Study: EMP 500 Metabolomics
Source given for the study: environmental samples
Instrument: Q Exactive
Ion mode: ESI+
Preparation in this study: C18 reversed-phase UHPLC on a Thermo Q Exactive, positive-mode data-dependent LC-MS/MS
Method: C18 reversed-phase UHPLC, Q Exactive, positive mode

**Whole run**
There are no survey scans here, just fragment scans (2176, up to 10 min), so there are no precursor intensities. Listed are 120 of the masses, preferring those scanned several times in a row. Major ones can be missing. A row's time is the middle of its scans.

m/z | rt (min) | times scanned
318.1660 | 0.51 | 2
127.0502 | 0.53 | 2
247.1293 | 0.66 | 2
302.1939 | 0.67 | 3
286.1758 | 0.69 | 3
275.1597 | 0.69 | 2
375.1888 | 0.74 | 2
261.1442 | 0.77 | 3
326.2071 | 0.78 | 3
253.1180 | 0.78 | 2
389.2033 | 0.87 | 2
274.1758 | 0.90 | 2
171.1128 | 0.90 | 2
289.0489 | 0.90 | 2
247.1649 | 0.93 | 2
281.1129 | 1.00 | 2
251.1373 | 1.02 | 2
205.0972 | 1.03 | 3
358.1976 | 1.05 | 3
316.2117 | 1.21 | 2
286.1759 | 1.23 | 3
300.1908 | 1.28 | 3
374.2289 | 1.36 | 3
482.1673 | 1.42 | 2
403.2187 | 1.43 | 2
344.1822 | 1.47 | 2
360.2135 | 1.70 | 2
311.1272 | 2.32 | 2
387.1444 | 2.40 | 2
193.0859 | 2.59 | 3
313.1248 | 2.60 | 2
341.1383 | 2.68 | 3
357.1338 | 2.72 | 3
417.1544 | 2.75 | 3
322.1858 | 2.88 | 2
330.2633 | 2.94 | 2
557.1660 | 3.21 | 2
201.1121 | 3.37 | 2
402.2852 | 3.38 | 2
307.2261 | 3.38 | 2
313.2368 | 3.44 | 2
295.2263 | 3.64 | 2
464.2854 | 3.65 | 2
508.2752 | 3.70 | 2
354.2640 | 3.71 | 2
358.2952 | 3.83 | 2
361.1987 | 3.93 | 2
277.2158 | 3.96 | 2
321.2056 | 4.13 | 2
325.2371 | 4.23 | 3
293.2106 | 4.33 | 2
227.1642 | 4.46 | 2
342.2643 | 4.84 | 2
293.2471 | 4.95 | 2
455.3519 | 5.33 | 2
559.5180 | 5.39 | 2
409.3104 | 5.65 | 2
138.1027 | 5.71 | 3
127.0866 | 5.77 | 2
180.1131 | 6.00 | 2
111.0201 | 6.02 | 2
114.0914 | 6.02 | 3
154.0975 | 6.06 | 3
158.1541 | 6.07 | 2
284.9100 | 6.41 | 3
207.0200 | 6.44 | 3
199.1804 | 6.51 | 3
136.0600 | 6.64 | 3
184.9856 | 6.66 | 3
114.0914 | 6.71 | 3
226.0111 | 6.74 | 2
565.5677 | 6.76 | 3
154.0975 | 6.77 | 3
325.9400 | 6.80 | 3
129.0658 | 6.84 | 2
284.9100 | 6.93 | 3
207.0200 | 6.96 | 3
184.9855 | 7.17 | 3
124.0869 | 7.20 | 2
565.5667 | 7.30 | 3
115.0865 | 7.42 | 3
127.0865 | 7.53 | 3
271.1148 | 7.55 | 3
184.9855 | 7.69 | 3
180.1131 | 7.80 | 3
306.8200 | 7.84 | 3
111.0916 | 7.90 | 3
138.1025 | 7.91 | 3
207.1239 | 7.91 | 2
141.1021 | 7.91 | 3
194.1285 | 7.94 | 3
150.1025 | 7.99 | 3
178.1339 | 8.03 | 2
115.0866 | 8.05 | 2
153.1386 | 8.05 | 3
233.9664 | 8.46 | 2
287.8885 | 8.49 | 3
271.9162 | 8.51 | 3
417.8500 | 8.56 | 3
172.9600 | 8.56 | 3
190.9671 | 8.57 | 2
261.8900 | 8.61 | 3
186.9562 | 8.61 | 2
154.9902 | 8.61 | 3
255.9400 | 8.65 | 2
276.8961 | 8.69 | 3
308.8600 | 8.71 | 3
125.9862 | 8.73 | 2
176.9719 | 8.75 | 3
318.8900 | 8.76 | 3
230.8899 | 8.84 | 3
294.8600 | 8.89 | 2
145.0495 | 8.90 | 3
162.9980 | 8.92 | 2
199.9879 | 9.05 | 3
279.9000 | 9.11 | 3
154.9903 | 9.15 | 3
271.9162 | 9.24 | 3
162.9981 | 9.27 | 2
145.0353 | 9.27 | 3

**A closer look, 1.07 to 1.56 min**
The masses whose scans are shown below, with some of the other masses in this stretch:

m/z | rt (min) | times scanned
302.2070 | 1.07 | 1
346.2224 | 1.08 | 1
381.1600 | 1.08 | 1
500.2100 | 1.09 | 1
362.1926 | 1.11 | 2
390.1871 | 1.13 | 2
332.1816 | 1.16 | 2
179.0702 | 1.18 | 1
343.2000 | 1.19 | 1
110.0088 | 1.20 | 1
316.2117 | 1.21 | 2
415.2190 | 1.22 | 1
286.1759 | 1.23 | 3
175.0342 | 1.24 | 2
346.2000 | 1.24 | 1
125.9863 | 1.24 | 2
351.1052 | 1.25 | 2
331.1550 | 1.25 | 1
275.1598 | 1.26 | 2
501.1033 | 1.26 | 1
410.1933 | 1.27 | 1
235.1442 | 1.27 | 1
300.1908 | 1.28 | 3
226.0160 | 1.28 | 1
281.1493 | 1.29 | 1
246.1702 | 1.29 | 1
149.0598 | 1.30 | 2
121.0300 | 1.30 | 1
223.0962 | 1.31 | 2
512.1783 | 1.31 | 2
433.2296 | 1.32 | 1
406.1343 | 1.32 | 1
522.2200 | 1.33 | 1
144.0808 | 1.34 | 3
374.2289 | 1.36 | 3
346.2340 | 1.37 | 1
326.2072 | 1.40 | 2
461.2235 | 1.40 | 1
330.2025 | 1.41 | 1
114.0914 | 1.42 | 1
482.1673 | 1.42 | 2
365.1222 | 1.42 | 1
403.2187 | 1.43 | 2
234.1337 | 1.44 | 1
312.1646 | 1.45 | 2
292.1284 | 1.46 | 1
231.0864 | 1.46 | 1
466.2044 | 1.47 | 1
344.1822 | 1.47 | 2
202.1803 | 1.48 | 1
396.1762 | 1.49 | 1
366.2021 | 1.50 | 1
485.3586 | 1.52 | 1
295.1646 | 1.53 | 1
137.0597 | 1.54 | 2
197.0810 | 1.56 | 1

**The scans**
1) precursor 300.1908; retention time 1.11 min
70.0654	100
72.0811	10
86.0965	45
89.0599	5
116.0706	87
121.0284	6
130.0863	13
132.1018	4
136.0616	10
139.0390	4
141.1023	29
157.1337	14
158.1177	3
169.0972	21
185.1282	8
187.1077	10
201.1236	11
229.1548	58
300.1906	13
[M+H]+ of C14H25N3O4; a weak lead is Ala-Pro-Ile, CCC(C)C(NC(=O)C1CCCN1C(=O)C(C)N)C(=O)O or something close to it. Estimated probability 0.51. Class: Carboxylic acids and derivatives.
Chance of each structure for C14H25N3O4 [M+H]+: Ala-Pro-Ile, CCC(C)C(NC(=O)C1CCCN1C(=O)C(C)N)C(=O)O, p=0.10; Ala-Pro-Leu, CC(C)CC(NC(=O)C1CCCN1C(=O)C(C)N)C(=O)O, p=0.05; other, p=0.85
Peak formulas, by exact mass: m/z 70.0654 C4H8N+; m/z 72.0811 C4H10N+; m/z 86.0965 C5H12N+; m/z 116.0706 C5H10NO2+; m/z 121.0284 C7H5O2+; m/z 130.0863 C6H12NO2+; m/z 141.1023 C7H13N2O+; m/z 157.1337 C8H17N2O+; m/z 169.0972 C8H13N2O2+; m/z 185.1282 C9H17N2O2+; m/z 187.1077 C8H15N2O3+; m/z 201.1236 C9H17N2O3+ loss of C5H9NO; m/z 229.1548 C11H21N2O3+ loss of C3H5NO; m/z 300.1906 C14H26N3O4+ precursor

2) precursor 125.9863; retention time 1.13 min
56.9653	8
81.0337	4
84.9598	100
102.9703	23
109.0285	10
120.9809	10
Reads as calcium adduct ion (CaC3H4NO2+). Estimated probability 0.65.

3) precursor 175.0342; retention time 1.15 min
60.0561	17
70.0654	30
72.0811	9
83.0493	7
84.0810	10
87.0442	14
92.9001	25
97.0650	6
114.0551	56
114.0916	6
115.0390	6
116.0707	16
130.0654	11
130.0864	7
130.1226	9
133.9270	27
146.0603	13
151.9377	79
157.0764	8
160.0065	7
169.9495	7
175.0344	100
Likely inorganic or metal-containing ion. This scan alone may not settle the call. Estimated probability 0.78.

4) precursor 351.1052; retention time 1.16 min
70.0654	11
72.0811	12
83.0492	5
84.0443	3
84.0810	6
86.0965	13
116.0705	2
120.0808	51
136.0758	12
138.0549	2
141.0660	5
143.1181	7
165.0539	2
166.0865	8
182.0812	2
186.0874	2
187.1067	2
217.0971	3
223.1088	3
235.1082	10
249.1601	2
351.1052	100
Fragments with one fitting formula: 143.1181 C7H15N2O+, 141.0660 C6H9N2O2+, 136.0758 C8H10NO+, 120.0808 C8H10N+, 86.0965 C5H12N+, 84.0810 C5H10N+, 84.0443 C4H6NO+, 83.0492 C5H7O+, 72.0811 C4H10N+, 70.0654 C4H8N+. Possible markers: 136.0758 (tyrosine immonium), 120.0808 (phenylalanine immonium), 86.0965 (leucine or isoleucine immonium).

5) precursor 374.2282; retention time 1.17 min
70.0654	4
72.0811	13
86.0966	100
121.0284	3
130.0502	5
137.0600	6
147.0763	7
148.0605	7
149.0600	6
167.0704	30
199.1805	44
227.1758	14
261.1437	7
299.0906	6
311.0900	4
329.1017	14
Likely formula C17H31N3O6 ([M+H]+, ion C17H32N3O6+). Estimated probability 0.96.
Chance of each structure for C17H31N3O6 [M+H]+: Leu-Leu-Glu, CC(C)CC(N)C(=O)NC(CC(C)C)C(=O)NC(CCC(=O)O)C(=O)O, p=0.11; Ile-Leu-Glu, CCC(C)C(N)C(=O)NC(CC(C)C)C(=O)NC(CCC(=O)O)C(=O)O, p=0.06; Ile-Ile-Glu, CCC(C)C(N)C(=O)NC(C(=O)NC(CCC(=O)O)C(=O)O)C(C)CC, p=0.04; other, p=0.79
Peak formulas, by exact mass: m/z 72.0811 C4H10N+; m/z 86.0966 C5H12N+; m/z 130.0502 C5H8NO3+; m/z 137.0600 C8H9O2+; m/z 147.0763 C5H11N2O3+; m/z 148.0605 C5H10NO4+; m/z 149.0600 C9H9O2+; m/z 167.0704 C9H11O3+; m/z 199.1805 C11H23N2O+; m/z 227.1758 C12H23N2O2+; m/z 261.1437 C11H21N2O5+

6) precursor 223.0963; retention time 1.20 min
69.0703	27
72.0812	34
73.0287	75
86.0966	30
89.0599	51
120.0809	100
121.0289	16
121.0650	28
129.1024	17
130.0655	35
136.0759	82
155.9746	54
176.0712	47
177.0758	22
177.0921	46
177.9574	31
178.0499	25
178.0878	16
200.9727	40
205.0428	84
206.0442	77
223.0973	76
Losses from the precursor: CH2O2 to 177.0921. Fragments with one fitting formula: 130.0655 C9H8N+, 129.1024 C6H13N2O+, 121.0650 C8H9O+, 120.0809 C8H10N+, 89.0599 C4H9O2+, 86.0966 C5H12N+, 73.0287 C3H5O2+, 72.0812 C4H10N+, 69.0703 C5H9+. Possible markers: 130.0655 (indole methylene), 120.0809 (phenylalanine immonium), 89.0599 (polyethylene glycol unit).

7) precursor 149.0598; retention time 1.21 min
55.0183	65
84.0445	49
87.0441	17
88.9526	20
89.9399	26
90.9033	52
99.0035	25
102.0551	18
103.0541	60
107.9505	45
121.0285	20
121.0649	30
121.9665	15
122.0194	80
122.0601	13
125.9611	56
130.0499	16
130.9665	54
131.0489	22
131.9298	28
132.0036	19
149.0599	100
Composition C9H9O2+; not identified further. Some main peaks are unassigned, so the spectrum may be mixed.

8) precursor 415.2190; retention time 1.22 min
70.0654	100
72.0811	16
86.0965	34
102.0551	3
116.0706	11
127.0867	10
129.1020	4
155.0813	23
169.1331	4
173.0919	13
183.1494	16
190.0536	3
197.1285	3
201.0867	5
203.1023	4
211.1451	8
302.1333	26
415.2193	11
Likely formula C18H30N4O7 ([M+H]+, ion C18H31N4O7+). Estimated probability 0.96.
Peak formulas, by exact mass: m/z 70.0654 C4H8N+; m/z 72.0811 C4H10N+; m/z 86.0965 C5H12N+; m/z 116.0706 C5H10NO2+; m/z 127.0867 C6H11N2O+; m/z 155.0813 C7H11N2O2+; m/z 173.0919 C7H13N2O3+; m/z 183.1494 C10H19N2O+; m/z 201.0867 C8H13N2O4+; m/z 203.1023 C8H15N2O4+; m/z 211.1451 C11H19N2O2+; m/z 415.2193 C18H31N4O7+ precursor

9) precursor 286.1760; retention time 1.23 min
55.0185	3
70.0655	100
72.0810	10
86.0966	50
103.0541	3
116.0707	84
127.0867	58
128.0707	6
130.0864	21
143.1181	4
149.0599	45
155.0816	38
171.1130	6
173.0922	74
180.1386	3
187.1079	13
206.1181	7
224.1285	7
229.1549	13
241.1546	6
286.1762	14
Likely formula C13H23N3O4 ([M+H]+, ion C13H24N3O4+). Estimated probability 0.93.
Chance of each structure for C13H23N3O4 [M+H]+: Gly-Pro-Ile, CCC(C)C(NC(=O)C1CCCN1C(=O)CN)C(=O)O, p=0.15; Gly-Pro-Leu, CC(C)CC(NC(=O)C1CCCN1C(=O)CN)C(=O)O, p=0.10; other, p=0.75
Peak formulas, by exact mass: m/z 70.0655 C4H8N+; m/z 72.0810 C4H10N+; m/z 86.0966 C5H12N+; m/z 116.0707 C5H10NO2+; m/z 127.0867 C6H11N2O+; m/z 128.0707 C6H10NO2+; m/z 130.0864 C6H12NO2+; m/z 149.0599 C9H9O2+; m/z 155.0816 C7H11N2O2+; m/z 171.1130 C8H15N2O2+; m/z 173.0922 C7H13N2O3+; m/z 187.1079 C8H15N2O3+ loss of C5H9NO; m/z 206.1181 C12H16NO2+; m/z 224.1285 C12H18NO3+ loss of CH6N2O; m/z 229.1549 C11H21N2O3+ loss of C2H3NO; m/z 241.1546 C12H21N2O3+ loss of CH3NO; m/z 286.1762 C13H24N3O4+ precursor

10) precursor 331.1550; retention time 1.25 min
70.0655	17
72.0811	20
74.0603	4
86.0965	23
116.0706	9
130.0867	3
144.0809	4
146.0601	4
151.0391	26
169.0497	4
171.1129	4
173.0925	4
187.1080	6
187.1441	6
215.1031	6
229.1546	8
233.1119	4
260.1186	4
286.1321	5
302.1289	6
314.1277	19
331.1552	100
Losses from the precursor: NH3 to 314.1277. Fragments with one fitting formula: 144.0809 C10H10N+, 130.0867 C6H12NO2+, 116.0706 C5H10NO2+, 86.0965 C5H12N+, 74.0603 C3H8NO+, 72.0811 C4H10N+, 70.0655 C4H8N+. Possible markers: 86.0965 (leucine or isoleucine immonium), 70.0655 (proline immonium).

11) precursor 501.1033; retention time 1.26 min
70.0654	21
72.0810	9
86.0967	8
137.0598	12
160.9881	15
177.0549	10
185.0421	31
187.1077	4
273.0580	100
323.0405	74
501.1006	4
Fragments with one fitting formula: 86.0967 C5H12N+, 72.0810 C4H10N+, 70.0654 C4H8N+. Possible markers: 70.0654 (proline immonium).

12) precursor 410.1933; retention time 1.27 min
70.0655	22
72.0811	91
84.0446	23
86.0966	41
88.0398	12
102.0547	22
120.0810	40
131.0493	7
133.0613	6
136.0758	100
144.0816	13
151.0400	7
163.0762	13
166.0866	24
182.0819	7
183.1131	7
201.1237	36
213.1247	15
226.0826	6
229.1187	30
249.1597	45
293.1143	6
Likely formula C19H27N3O7 ([M+H]+, ion C19H28N3O7+). Estimated probability 0.96.
Chance of each structure for C19H27N3O7 [M+H]+: Val-Glu-Tyr, CC(C)C(N)C(=O)NC(CCC(=O)O)C(=O)NC(Cc1ccc(O)cc1)C(=O)O, p=0.48; Glu-Val-Tyr, CC(C)C(NC(=O)C(N)CCC(=O)O)C(=O)NC(Cc1ccc(O)cc1)C(=O)O, p=0.08; other, p=0.44
Peak formulas, by exact mass: m/z 70.0655 C4H8N+; m/z 72.0811 C4H10N+; m/z 84.0446 C4H6NO+; m/z 86.0966 C5H12N+; m/z 88.0398 C3H6NO2+; m/z 102.0547 C4H8NO2+; m/z 120.0810 C8H10N+; m/z 131.0493 C9H7O+; m/z 133.0613 C4H9N2O3+; m/z 136.0758 C8H10NO+; m/z 144.0816 C10H10N+; m/z 151.0400 C8H7O3+; m/z 163.0762 C10H11O2+; m/z 166.0866 C9H12NO2+; m/z 182.0819 C9H12NO3+; m/z 183.1131 C9H15N2O2+; m/z 201.1237 C9H17N2O3+; m/z 213.1247 C10H17N2O3+; m/z 226.0826 C9H12N3O4+; m/z 229.1187 C10H17N2O4+; m/z 249.1597 C14H21N2O2+; m/z 293.1143 C14H17N2O5+

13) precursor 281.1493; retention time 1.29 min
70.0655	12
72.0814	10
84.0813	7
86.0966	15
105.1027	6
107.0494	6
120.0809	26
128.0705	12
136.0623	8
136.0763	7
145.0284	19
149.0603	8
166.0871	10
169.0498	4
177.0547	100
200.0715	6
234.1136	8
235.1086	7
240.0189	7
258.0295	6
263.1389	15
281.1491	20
Ion formula probably C14H21N2O4+. This ion alone may not settle the call. Estimated probability 0.82.
Peak formulas, by exact mass: m/z 70.0655 C4H8N+; m/z 72.0814 C4H10N+; m/z 84.0813 C5H10N+; m/z 86.0966 C5H12N+; m/z 105.1027 C4H13N2O+; m/z 107.0494 C7H7O+; m/z 120.0809 C8H10N+; m/z 128.0705 C6H10NO2+; m/z 136.0763 C8H10NO+; m/z 145.0284 C9H5O2+; m/z 149.0603 C9H9O2+; m/z 166.0871 C9H12NO2+; m/z 177.0547 C10H9O3+; m/z 200.0715 C12H10NO2+; m/z 234.1136 C13H16NO3+ loss of CH5NO; m/z 235.1086 C12H15N2O3+ loss of C2H6O; m/z 263.1389 C14H19N2O3+ loss of H2O; m/z 281.1491 C14H21N2O4+ precursor

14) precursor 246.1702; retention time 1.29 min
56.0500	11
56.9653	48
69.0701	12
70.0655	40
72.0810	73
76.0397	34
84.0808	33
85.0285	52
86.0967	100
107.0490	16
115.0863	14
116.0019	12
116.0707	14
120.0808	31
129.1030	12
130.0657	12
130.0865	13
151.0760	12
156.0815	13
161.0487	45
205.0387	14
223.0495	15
Ion formula probably C12H24NO4+. Estimated probability 0.80.
Peak formulas, by exact mass: m/z 56.0500 C3H6N+; m/z 69.0701 C5H9+; m/z 70.0655 C4H8N+; m/z 72.0810 C4H10N+; m/z 76.0397 C2H6NO2+; m/z 84.0808 C5H10N+; m/z 85.0285 C4H5O2+; m/z 86.0967 C5H12N+; m/z 107.0490 C7H7O+; m/z 116.0707 C5H10NO2+; m/z 120.0808 C8H10N+; m/z 130.0657 C9H8N+; m/z 130.0865 C6H12NO2+; m/z 151.0760 C9H11O2+

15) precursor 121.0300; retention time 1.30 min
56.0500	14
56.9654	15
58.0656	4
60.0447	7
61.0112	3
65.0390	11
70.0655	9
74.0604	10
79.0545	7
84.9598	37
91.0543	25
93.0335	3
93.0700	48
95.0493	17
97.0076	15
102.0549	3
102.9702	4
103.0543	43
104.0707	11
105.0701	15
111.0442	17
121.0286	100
Fragments with one fitting formula: 74.0604 C3H8NO+, 70.0655 C4H8N+, 65.0390 C5H5+, 60.0447 C2H6NO+, 58.0656 C3H8N+, 56.0500 C3H6N+. Possible markers: 70.0655 (proline immonium).

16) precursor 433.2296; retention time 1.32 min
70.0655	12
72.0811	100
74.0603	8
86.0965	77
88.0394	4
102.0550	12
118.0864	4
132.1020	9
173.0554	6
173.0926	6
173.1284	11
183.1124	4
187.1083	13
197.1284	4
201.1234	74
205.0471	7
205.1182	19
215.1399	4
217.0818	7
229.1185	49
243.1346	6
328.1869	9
Likely formula C18H32N4O8 ([M+H]+, ion C18H33N4O8+). Estimated probability 0.97. Class: Polypeptides.
Chance of each structure for C18H32N4O8 [M+H]+: Asp-Leu-Val-Ser, CC(C)CC(NC(=O)C(N)CC(=O)O)C(=O)NC(C(=O)NC(CO)C(=O)O)C(C)C, p=0.08; CC(C)CC(NC(=O)C(CC(=O)O)NC(=O)C(N)C(C)C)C(=O)NC(CO)C(=O)O (in silico), p=0.03; other, p=0.89
Peak formulas, by exact mass: m/z 70.0655 C4H8N+; m/z 72.0811 C4H10N+; m/z 74.0603 C3H8NO+; m/z 86.0965 C5H12N+; m/z 102.0550 C4H8NO2+; m/z 132.1020 C6H14NO2+; m/z 173.0554 C6H9N2O4+; m/z 173.0926 C7H13N2O3+; m/z 173.1284 C8H17N2O2+; m/z 187.1083 C8H15N2O3+; m/z 201.1234 C9H17N2O3+; m/z 205.1182 C8H17N2O4+; m/z 217.0818 C8H13N2O5+; m/z 229.1185 C10H17N2O4+; m/z 243.1346 C11H19N2O4+; m/z 328.1869 C15H26N3O5+

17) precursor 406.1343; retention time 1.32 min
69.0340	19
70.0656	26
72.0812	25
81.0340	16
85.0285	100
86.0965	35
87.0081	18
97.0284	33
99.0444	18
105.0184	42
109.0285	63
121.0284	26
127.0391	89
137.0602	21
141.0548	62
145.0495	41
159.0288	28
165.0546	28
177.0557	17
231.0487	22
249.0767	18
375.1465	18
Composition C16H24NO11+; not identified further. Estimated probability 0.99. Class: Organooxygen compounds.
Peak formulas, by exact mass: m/z 69.0340 C4H5O+; m/z 81.0340 C5H5O+; m/z 85.0285 C4H5O2+; m/z 87.0081 C3H3O3+; m/z 97.0284 C5H5O2+; m/z 99.0444 C5H7O2+; m/z 105.0184 C3H5O4+; m/z 109.0285 C6H5O2+; m/z 121.0284 C7H5O2+; m/z 127.0391 C6H7O3+; m/z 137.0602 C8H9O2+; m/z 141.0548 C7H9O3+; m/z 145.0495 C6H9O4+; m/z 159.0288 C6H7O5+; m/z 165.0546 C9H9O3+; m/z 177.0557 C10H9O3+; m/z 249.0767 C13H13O5+

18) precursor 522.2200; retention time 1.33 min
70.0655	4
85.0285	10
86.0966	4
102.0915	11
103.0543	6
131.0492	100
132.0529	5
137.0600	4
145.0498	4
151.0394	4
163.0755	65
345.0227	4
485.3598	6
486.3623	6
Likely formula C22H32O13 ([M+NH4]+, ion C22H36NO13+). Estimated probability 0.97.
Peak formulas, by exact mass: m/z 85.0285 C4H5O2+; m/z 103.0543 C8H7+; m/z 131.0492 C9H7O+; m/z 145.0498 C6H9O4+; m/z 163.0755 C10H11O2+

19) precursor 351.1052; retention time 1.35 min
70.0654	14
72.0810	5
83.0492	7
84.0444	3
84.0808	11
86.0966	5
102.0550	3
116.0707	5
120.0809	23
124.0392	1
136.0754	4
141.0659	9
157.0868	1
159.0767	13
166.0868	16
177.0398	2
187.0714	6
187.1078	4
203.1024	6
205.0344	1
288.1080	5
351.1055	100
Tentative formulas, best first: C12H19N2O10+ 0.10. Fragments with one fitting formula: 159.0767 C6H11N2O3+, 157.0868 C8H13O3+, 141.0659 C6H9N2O2+, 120.0809 C8H10N+, 116.0707 C5H10NO2+, 102.0550 C4H8NO2+, 86.0966 C5H12N+, 84.0808 C5H10N+, 84.0444 C4H6NO+, 83.0492 C5H7O+, 72.0810 C4H10N+, 70.0654 C4H8N+. Possible markers: 120.0809 (phenylalanine immonium), 86.0966 (leucine or isoleucine immonium), 84.0808 (lysine or pipecolate immonium).

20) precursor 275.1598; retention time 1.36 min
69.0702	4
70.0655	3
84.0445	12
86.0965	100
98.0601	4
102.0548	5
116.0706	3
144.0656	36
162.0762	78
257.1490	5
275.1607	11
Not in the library, but it fragments like Leu-Glu (CC(C)CC(N)C(=O)NC(CCC(=O)O)C(=O)O) offset by +14.0157 = +CH2. So [M+H]+ of C12H22N2O5. Suggests one more CH2 (methylated form or homolog). The formula is firmer than the structure.
Peak formulas, by exact mass: m/z 69.0702 C5H9+; m/z 70.0655 C4H8N+; m/z 84.0445 C4H6NO+; m/z 86.0965 C5H12N+; m/z 98.0601 C5H8NO+; m/z 102.0548 C4H8NO2+; m/z 116.0706 C5H10NO2+; m/z 144.0656 C6H10NO3+; m/z 162.0762 C6H12NO4+; m/z 257.1490 C12H21N2O4+ loss of H2O; m/z 275.1607 C12H23N2O5+ precursor

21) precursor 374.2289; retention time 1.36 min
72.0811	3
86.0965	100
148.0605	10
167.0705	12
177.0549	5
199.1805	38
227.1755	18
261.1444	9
[M+H]+ of C17H31N3O6; a weak lead is Ile-Ile-Glu, CCC(C)C(N)C(=O)NC(C(=O)NC(CCC(=O)O)C(=O)O)C(C)CC or something close to it. Estimated probability 0.51.
Chance of each structure for C17H31N3O6 [M+H]+: Ile-Ile-Glu, CCC(C)C(N)C(=O)NC(C(=O)NC(CCC(=O)O)C(=O)O)C(C)CC, p=0.16; Leu-Leu-Glu, CC(C)CC(N)C(=O)NC(CC(C)C)C(=O)NC(CCC(=O)O)C(=O)O, p=0.10; Ile-Leu-Glu, CCC(C)C(N)C(=O)NC(CC(C)C)C(=O)NC(CCC(=O)O)C(=O)O, p=0.07; Leu-Ile-Glu, CCC(C)C(NC(=O)C(N)CC(C)C)C(=O)NC(CCC(=O)O)C(=O)O, p=0.05; other, p=0.62
Peak formulas, by exact mass: m/z 86.0965 C5H12N+; m/z 148.0605 C5H10NO4+; m/z 167.0705 C9H11O3+; m/z 177.0549 C10H9O3+; m/z 199.1805 C11H23N2O+; m/z 227.1755 C12H23N2O2+; m/z 261.1444 C11H21N2O5+

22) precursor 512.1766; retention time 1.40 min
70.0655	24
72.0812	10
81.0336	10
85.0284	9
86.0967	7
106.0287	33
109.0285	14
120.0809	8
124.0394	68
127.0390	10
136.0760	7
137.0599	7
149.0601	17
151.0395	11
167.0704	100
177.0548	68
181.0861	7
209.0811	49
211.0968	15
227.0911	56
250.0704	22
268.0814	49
Composition C23H30NO12+; not identified further. Estimated probability 0.99.
Peak formulas, by exact mass: m/z 70.0655 C4H8N+; m/z 72.0812 C4H10N+; m/z 81.0336 C5H5O+; m/z 85.0284 C4H5O2+; m/z 86.0967 C5H12N+; m/z 106.0287 C6H4NO+; m/z 109.0285 C6H5O2+; m/z 120.0809 C8H10N+; m/z 124.0394 C6H6NO2+; m/z 127.0390 C6H7O3+; m/z 136.0760 C8H10NO+; m/z 137.0599 C8H9O2+; m/z 149.0601 C9H9O2+; m/z 151.0395 C8H7O3+; m/z 167.0704 C9H11O3+; m/z 177.0548 C10H9O3+; m/z 181.0861 C10H13O3+; m/z 209.0811 C11H13O4+; m/z 211.0968 C11H15O4+; m/z 227.0911 C11H15O5+; m/z 250.0704 C12H12NO5+; m/z 268.0814 C12H14NO6+

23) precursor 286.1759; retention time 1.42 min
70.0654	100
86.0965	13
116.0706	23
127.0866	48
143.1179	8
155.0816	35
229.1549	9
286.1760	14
Likely formula C13H23N3O4 ([M+H]+, ion C13H24N3O4+). Estimated probability 0.99.
Chance of each structure for C13H23N3O4 [M+H]+: Gly-Pro-Ile, CCC(C)C(NC(=O)C1CCCN1C(=O)CN)C(=O)O, p=0.16; Gly-Pro-Leu, CC(C)CC(NC(=O)C1CCCN1C(=O)CN)C(=O)O, p=0.10; other, p=0.74
Peak formulas, by exact mass: m/z 70.0654 C4H8N+; m/z 86.0965 C5H12N+; m/z 116.0706 C5H10NO2+; m/z 127.0866 C6H11N2O+; m/z 143.1179 C7H15N2O+; m/z 155.0816 C7H11N2O2+; m/z 229.1549 C11H21N2O3+ loss of C2H3NO; m/z 286.1760 C13H24N3O4+ precursor

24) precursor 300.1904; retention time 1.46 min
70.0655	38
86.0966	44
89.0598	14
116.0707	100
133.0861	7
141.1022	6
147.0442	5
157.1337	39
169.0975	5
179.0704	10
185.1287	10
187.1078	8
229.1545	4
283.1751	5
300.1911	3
Likely formula C14H25N3O4 ([M+H]+, ion C14H26N3O4+). Estimated probability 0.98. Class: Carboxylic acids and derivatives.
Chance of each structure for C14H25N3O4 [M+H]+: Ala-Ile-Pro, CCC(C)C(NC(=O)C(C)N)C(=O)N1CCCC1C(=O)O, p=0.50; Ala-Leu-Pro, CC(C)CC(NC(=O)C(C)N)C(=O)N1CCCC1C(=O)O, p=0.04; Leu-Ala-Pro, CC(C)CC(N)C(=O)NC(C)C(=O)N1CCCC1C(=O)O, p=0.03; other, p=0.43
Peak formulas, by exact mass: m/z 70.0655 C4H8N+; m/z 86.0966 C5H12N+; m/z 116.0707 C5H10NO2+; m/z 141.1022 C7H13N2O+; m/z 147.0442 C9H7O2+; m/z 157.1337 C8H17N2O+; m/z 169.0975 C8H13N2O2+; m/z 185.1287 C9H17N2O2+; m/z 187.1078 C8H15N2O3+; m/z 229.1545 C11H21N2O3+ loss of C3H5NO; m/z 300.1911 C14H26N3O4+ precursor

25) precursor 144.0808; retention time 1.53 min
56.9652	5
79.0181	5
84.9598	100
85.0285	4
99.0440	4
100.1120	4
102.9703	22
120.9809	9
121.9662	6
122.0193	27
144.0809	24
Ion formula probably C10H10N+. Some main peaks are unassigned, so the spectrum may be mixed.

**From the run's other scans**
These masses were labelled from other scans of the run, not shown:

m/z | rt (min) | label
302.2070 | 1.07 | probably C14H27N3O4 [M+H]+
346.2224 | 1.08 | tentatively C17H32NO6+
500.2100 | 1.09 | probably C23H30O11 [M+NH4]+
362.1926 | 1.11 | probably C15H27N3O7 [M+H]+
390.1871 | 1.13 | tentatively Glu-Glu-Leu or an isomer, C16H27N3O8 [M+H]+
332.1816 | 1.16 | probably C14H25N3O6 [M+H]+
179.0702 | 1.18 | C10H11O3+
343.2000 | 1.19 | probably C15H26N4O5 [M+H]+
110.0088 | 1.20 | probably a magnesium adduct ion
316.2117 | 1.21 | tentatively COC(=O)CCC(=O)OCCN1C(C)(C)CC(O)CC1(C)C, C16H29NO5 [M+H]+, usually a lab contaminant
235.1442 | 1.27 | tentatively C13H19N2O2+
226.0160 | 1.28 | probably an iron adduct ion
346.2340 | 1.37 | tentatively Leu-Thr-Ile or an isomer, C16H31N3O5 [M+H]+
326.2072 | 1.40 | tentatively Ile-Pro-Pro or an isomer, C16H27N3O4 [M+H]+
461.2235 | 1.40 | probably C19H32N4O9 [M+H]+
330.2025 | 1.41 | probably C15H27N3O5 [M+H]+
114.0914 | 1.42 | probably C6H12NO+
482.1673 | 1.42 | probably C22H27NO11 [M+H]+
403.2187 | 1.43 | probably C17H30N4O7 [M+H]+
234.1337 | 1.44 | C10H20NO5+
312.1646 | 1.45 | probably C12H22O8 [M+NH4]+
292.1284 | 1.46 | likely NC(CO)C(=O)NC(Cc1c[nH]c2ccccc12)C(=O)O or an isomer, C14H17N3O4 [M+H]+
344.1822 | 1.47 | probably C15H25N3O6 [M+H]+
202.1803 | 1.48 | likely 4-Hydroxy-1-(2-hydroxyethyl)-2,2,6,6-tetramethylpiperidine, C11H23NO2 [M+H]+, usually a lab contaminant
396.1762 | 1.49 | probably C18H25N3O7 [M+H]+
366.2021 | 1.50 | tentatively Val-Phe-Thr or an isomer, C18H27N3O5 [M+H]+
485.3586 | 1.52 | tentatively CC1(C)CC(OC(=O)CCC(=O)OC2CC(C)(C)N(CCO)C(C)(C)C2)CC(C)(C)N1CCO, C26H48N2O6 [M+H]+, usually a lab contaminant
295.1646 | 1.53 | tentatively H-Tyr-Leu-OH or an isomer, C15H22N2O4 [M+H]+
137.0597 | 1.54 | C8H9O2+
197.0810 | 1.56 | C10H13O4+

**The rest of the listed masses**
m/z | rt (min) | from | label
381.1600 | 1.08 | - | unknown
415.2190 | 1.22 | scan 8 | probably C18H30N4O7 [M+H]+
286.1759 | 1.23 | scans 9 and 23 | probably C13H23N3O4 [M+H]+
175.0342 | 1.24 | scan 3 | probably an inorganic or metal-containing ion
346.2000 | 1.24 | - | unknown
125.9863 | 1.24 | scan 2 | probably a calcium adduct ion
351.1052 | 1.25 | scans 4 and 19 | unknown
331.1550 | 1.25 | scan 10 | unknown
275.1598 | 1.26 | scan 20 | probably C12H22N2O5 [M+H]+
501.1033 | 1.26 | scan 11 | unknown
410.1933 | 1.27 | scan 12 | probably C19H27N3O7 [M+H]+
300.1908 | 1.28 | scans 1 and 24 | tentatively Ala-Pro-Ile or an isomer, C14H25N3O4 [M+H]+
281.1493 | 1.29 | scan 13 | tentatively C14H21N2O4+
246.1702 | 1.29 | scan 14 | tentatively C12H24NO4+
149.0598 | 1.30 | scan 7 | probably C9H9O2+ (the spectrum may be mixed)
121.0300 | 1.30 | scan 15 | unknown
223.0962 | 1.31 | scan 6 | unknown
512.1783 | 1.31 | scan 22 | C23H30NO12+
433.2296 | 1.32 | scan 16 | probably C18H32N4O8 [M+H]+
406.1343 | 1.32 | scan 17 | C16H24NO11+
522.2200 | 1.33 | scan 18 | probably C22H32O13 [M+NH4]+
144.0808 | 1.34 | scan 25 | tentatively C10H10N+ (the spectrum may be mixed)
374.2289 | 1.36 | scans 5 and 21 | tentatively Ile-Ile-Glu or an isomer, C17H31N3O6 [M+H]+
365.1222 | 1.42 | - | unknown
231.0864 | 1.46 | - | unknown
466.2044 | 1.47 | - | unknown